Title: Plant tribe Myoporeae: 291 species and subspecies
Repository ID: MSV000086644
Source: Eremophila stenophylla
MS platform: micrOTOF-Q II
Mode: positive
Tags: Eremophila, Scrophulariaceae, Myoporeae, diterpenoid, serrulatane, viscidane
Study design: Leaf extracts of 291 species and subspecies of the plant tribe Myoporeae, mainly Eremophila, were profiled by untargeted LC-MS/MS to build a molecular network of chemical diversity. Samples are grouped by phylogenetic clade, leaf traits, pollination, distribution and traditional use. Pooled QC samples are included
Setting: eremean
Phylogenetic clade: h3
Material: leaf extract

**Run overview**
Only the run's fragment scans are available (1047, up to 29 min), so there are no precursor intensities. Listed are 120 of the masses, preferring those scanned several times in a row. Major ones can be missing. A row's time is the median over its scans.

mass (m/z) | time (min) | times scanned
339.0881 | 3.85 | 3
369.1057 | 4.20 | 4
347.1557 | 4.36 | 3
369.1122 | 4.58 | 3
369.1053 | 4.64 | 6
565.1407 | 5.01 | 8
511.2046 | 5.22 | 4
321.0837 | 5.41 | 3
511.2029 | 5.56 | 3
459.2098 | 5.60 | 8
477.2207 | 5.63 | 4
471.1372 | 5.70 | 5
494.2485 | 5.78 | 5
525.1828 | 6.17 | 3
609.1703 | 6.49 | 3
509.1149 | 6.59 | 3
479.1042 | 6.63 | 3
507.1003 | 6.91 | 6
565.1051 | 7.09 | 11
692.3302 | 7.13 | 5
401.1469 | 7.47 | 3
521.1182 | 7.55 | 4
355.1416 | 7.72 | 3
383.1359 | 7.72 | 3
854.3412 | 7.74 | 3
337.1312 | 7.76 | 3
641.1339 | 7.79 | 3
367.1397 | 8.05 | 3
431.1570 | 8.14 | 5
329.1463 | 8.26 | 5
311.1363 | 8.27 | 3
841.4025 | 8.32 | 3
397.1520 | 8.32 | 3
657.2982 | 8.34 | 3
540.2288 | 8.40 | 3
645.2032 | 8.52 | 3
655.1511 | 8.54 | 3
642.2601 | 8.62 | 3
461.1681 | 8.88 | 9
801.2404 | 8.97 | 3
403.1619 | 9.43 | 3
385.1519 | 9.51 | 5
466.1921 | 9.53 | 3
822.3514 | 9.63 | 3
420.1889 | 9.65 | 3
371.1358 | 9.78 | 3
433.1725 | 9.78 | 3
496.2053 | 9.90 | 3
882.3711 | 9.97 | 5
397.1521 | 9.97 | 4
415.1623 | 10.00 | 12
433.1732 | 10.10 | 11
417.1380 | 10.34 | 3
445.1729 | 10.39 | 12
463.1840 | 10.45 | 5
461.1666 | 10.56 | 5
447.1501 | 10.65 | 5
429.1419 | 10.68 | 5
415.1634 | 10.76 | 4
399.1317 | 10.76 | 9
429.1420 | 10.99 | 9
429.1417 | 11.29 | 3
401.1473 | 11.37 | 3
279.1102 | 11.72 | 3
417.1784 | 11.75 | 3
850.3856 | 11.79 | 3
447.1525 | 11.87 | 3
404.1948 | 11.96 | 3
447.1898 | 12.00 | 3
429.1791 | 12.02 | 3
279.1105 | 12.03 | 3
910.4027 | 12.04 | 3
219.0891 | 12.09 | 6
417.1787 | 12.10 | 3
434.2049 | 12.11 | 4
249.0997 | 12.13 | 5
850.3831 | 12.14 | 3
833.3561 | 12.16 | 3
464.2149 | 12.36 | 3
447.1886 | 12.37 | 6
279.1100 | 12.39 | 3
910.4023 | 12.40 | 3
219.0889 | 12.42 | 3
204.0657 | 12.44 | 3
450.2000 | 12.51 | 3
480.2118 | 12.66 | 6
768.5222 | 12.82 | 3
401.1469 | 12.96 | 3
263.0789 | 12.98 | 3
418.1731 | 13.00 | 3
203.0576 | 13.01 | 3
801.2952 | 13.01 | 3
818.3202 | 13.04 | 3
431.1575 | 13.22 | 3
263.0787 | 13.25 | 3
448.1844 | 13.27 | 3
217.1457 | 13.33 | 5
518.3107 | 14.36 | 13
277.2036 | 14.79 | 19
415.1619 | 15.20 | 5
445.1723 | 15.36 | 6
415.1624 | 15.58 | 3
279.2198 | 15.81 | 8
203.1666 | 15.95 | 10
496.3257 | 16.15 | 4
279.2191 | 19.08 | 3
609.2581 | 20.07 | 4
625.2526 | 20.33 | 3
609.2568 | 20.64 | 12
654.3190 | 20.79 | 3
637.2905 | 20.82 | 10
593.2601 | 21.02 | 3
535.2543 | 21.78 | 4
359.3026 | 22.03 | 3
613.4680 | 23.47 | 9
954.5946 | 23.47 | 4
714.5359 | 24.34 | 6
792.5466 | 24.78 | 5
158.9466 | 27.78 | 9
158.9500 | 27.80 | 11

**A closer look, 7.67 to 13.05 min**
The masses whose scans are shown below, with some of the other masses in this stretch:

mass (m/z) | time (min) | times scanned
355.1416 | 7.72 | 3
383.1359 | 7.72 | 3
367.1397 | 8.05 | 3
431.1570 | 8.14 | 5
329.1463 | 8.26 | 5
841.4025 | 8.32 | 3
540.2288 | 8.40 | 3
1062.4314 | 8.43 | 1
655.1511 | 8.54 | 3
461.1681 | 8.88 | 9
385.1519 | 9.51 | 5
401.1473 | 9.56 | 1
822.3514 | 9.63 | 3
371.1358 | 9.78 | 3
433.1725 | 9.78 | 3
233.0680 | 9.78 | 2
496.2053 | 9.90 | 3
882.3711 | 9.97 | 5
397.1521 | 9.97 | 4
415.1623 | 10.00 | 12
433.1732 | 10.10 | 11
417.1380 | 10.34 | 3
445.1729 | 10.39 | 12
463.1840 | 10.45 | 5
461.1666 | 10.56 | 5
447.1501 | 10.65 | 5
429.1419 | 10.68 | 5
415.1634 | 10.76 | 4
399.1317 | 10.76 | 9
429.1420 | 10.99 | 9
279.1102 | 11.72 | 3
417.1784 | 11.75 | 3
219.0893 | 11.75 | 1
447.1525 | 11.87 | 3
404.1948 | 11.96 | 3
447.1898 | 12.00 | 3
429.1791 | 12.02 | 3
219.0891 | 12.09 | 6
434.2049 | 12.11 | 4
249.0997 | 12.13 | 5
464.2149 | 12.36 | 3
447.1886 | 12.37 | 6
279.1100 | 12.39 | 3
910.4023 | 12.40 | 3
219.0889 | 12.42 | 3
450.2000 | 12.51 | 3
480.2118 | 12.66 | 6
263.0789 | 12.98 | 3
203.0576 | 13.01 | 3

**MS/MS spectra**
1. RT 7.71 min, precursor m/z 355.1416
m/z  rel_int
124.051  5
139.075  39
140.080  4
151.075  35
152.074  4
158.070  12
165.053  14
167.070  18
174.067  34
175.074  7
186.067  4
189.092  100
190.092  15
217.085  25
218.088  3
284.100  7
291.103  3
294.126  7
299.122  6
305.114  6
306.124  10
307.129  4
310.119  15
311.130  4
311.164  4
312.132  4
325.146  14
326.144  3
Reads as calcium adduct ion (CaC16H27O6+). Confidence 0.53.

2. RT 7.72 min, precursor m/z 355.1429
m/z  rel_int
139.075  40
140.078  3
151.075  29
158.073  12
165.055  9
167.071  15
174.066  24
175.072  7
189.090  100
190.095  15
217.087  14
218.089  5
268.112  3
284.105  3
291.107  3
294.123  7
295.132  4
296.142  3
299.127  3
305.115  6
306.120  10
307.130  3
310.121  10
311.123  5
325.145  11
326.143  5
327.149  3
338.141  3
Reads as calcium adduct ion (CaC16H27O6+). Confidence 0.53.

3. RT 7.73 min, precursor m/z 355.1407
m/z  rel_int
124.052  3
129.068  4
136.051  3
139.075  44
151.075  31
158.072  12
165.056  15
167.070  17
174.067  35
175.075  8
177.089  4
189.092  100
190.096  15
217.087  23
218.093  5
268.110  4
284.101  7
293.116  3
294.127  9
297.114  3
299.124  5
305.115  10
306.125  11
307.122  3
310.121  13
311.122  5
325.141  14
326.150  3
Reads as calcium adduct ion (CaC16H27O6+). Confidence 0.53.

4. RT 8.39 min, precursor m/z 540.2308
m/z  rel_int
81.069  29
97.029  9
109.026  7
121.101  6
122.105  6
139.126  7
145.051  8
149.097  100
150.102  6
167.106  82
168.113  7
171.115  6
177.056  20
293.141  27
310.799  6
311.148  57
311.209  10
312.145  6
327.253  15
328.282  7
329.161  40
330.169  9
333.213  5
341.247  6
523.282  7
Composition C22H38NO14+; not identified further. Confidence 0.94. Likely class: Saccharolipids.
Peaks:
  81.069 C6H9+
  97.029 C5H5O2+
  121.101 C9H13+
  145.051 C6H9O4+
  149.097 C10H13O+
  167.106 C10H15O2+
  177.056 C10H9O3+
  311.148 C16H23O6+
  312.145 C15H22NO6+
  327.253 C19H35O4+
  329.161 C16H25O7+
  330.169 C19H24NO4+

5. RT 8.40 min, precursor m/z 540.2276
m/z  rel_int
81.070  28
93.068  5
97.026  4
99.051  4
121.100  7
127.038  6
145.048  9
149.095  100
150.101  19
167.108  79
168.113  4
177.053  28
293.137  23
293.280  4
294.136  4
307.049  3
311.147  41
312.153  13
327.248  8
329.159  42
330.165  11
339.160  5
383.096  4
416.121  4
Ion C22H38NO14+, likely [M+NH4]+ of C22H34O14; structure open. Confidence 0.83. Likely class: Saccharolipids.
Peaks:
  81.070 C6H9+
  93.068 C7H9+
  121.100 C9H13+
  127.038 C6H7O3+
  145.048 C6H9O4+
  149.095 C10H13O+
  167.108 C10H15O2+
  177.053 C10H9O3+
  293.137 C16H21O5+
  311.147 C16H23O6+
  329.159 C16H25O7+

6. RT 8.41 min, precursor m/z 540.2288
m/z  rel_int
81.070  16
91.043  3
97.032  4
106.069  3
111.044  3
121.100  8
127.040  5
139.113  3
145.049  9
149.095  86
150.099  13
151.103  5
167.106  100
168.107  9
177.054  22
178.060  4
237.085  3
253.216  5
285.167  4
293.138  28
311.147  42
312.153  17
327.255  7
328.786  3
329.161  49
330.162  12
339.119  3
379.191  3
Ion C22H38NO14+, likely [M+NH4]+ of C22H34O14; structure open. Confidence 0.83. Likely class: Saccharolipids.
Peaks:
  81.070 C6H9+
  121.100 C9H13+
  127.040 C6H7O3+
  145.049 C6H9O4+
  149.095 C10H13O+
  167.106 C10H15O2+
  177.054 C10H9O3+
  253.216 C16H29O2+
  293.138 C16H21O5+
  311.147 C16H23O6+
  327.255 C19H35O4+
  329.161 C16H25O7+

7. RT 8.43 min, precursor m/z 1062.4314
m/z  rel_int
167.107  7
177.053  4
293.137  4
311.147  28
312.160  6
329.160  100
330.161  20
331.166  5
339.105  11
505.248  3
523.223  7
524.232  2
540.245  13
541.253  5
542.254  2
Ion C44H72NO28+, likely [2M+NH4]+ of C22H34O14; structure open. This ion alone may not settle the call. Confidence 0.74.
Peaks:
  167.107 C10H15O2+
  177.053 C10H9O3+
  311.147 C16H23O6+
  312.160 C19H22NO3+
  329.160 C16H25O7+

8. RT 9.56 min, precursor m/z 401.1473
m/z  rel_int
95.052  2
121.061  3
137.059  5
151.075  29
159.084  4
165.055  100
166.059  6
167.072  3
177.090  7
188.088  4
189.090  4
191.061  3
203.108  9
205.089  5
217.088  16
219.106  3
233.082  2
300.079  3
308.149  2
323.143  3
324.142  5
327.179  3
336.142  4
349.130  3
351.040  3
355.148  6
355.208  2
Tentative composition C18H25O10+. Confidence 0.51.
Peaks:
  137.059 C8H9O2+
  151.075 C9H11O2+
  165.055 C9H9O3+
  177.090 C11H13O2+
  203.108 C13H15O2+
  217.088 C13H13O3+

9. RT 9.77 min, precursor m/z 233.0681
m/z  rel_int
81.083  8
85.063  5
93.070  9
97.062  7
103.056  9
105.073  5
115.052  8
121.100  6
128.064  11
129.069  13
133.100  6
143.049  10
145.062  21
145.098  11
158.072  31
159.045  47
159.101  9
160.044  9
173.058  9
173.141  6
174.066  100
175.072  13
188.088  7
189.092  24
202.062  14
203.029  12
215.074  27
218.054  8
Tentative composition C10H9N4O3+.

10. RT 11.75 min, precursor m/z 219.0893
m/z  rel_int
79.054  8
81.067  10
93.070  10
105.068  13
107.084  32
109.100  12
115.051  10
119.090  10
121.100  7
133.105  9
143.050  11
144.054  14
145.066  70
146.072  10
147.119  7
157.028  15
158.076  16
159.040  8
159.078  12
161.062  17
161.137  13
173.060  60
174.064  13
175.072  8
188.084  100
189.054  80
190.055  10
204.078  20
Reads as calcium adduct ion (CaC8H19O4+). Confidence 0.66.

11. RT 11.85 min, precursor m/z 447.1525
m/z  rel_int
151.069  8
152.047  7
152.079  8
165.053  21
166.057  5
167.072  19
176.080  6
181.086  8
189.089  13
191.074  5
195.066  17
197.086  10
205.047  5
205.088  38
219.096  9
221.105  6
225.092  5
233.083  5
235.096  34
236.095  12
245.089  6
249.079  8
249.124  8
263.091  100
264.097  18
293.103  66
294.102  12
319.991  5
Likely metal adduct ion. Confidence 0.59.

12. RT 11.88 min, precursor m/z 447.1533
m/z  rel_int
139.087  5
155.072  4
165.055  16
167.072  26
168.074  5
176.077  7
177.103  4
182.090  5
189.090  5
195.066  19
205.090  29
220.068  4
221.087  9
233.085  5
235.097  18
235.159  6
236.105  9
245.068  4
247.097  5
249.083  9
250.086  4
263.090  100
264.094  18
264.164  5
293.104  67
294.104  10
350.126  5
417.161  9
Likely metal adduct ion. Confidence 0.59.

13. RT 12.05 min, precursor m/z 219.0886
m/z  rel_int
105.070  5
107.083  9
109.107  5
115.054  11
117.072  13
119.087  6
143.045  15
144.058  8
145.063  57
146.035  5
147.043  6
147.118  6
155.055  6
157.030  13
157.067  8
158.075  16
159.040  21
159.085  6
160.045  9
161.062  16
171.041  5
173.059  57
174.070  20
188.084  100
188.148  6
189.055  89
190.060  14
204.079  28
Reads as calcium adduct ion (CaC6H17N3O3+). Confidence 0.70.

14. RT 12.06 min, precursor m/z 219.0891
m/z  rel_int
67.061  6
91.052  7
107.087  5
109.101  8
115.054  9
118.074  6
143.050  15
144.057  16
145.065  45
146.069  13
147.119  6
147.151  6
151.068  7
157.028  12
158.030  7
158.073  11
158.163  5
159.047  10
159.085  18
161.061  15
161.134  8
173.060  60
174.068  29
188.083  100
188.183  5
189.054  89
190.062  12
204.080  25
Reads as calcium adduct ion (CaC8H19O4+). Confidence 0.66.

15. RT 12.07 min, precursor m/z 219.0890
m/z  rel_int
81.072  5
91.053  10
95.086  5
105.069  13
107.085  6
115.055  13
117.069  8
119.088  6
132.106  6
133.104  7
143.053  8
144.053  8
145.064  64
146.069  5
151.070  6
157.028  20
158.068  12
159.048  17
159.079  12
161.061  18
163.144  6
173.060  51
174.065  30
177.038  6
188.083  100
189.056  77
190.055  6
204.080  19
Reads as calcium adduct ion (CaC8H19O4+). Confidence 0.66.

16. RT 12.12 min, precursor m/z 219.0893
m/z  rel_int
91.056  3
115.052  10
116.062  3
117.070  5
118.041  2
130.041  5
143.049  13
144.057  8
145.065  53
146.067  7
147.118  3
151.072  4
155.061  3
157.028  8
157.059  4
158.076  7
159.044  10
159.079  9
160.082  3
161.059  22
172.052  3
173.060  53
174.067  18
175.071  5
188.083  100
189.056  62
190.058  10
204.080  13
Reads as calcium adduct ion (CaC6H17N3O3+). Confidence 0.70.

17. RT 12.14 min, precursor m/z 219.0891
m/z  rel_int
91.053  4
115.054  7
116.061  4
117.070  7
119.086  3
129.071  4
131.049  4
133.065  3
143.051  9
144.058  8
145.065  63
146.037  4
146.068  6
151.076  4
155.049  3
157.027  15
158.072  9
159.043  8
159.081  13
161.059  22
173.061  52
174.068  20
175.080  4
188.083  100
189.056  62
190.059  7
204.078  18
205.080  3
Reads as calcium adduct ion (CaC6H17N3O3+). Confidence 0.70.

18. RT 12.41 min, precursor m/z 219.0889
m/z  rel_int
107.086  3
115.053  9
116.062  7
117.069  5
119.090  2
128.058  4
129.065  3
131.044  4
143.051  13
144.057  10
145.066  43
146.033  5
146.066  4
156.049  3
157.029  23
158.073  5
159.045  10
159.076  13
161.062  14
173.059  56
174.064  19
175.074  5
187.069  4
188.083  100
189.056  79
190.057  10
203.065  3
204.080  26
Reads as calcium adduct ion (CaC6H17N3O3+). Confidence 0.70.

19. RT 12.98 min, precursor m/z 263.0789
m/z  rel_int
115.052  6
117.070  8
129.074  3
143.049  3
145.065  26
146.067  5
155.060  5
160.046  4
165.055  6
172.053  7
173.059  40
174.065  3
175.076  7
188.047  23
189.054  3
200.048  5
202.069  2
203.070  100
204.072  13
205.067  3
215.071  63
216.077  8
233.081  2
Likely metal adduct ion. Confidence 0.59.

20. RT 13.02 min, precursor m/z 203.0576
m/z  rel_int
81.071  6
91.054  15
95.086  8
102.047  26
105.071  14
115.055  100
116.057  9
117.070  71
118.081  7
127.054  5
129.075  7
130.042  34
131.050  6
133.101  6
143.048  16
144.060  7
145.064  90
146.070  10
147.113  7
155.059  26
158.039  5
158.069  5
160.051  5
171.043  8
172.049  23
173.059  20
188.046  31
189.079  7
Reads as calcium adduct ion (CaC7H15O4+). Confidence 0.57.

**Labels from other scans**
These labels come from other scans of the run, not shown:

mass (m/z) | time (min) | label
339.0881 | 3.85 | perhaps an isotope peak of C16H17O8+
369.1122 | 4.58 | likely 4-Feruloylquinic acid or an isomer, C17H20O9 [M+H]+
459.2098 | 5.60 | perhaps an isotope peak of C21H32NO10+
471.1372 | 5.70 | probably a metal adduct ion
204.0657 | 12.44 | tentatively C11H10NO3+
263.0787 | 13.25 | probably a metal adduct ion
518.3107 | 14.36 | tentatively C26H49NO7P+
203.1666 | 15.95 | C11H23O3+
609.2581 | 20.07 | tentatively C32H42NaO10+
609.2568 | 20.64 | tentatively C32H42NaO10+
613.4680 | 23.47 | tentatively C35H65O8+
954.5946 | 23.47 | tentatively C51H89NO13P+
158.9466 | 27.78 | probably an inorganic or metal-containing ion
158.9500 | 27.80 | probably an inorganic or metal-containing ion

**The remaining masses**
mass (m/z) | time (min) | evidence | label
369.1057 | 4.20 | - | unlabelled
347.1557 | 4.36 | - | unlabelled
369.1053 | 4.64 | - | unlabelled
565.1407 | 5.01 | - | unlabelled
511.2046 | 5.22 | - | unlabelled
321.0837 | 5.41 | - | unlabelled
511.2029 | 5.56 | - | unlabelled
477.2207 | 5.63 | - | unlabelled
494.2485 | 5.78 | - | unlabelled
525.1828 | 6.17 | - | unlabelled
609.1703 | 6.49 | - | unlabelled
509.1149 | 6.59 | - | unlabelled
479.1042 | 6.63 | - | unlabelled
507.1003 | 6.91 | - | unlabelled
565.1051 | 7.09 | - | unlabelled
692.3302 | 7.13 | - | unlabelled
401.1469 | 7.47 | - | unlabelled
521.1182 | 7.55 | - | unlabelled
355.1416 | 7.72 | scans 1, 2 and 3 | probably a calcium adduct ion
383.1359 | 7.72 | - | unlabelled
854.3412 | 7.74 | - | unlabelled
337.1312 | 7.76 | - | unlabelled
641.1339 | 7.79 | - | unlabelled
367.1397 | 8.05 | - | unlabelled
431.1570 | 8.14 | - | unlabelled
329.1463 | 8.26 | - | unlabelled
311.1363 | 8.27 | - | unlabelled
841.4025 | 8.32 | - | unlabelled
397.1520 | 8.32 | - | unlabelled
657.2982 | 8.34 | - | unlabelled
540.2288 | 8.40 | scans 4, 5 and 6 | probably C22H34O14 [M+NH4]+
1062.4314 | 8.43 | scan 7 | probably C22H34O14 [2M+NH4]+
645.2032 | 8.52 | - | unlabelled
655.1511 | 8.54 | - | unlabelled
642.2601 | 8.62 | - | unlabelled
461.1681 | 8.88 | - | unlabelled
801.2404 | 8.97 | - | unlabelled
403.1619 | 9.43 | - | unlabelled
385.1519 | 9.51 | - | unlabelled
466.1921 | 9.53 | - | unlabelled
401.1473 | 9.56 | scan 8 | tentatively C18H25O10+
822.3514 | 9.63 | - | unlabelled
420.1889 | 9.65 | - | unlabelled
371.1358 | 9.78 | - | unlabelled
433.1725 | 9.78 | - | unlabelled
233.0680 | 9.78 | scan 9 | tentatively C10H9N4O3+
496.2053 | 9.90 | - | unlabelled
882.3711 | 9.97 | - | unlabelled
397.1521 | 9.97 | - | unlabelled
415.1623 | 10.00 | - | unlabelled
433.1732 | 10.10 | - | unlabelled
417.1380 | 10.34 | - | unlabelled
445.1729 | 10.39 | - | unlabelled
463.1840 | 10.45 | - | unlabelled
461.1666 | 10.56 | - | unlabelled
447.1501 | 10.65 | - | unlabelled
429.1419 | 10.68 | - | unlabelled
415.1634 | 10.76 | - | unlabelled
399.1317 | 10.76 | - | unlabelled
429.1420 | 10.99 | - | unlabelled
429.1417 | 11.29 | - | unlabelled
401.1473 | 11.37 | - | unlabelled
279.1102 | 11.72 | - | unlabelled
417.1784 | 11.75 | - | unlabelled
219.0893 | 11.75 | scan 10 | probably a calcium adduct ion
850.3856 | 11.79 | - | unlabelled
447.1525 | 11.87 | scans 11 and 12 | probably a metal adduct ion
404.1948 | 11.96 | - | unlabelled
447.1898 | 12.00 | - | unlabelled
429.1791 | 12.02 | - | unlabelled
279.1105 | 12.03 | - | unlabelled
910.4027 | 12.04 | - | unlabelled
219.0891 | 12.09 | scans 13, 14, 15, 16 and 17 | probably a calcium adduct ion
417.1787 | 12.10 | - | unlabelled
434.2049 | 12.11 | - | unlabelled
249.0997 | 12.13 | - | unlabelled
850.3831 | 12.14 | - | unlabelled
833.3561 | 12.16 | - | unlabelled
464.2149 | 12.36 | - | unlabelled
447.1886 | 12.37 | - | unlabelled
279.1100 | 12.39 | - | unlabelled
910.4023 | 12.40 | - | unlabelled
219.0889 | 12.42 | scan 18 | probably a calcium adduct ion
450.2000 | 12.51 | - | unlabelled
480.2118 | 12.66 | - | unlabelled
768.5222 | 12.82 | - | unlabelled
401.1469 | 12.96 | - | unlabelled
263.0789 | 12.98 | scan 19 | probably a metal adduct ion
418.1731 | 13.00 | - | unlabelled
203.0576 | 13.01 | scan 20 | probably a calcium adduct ion
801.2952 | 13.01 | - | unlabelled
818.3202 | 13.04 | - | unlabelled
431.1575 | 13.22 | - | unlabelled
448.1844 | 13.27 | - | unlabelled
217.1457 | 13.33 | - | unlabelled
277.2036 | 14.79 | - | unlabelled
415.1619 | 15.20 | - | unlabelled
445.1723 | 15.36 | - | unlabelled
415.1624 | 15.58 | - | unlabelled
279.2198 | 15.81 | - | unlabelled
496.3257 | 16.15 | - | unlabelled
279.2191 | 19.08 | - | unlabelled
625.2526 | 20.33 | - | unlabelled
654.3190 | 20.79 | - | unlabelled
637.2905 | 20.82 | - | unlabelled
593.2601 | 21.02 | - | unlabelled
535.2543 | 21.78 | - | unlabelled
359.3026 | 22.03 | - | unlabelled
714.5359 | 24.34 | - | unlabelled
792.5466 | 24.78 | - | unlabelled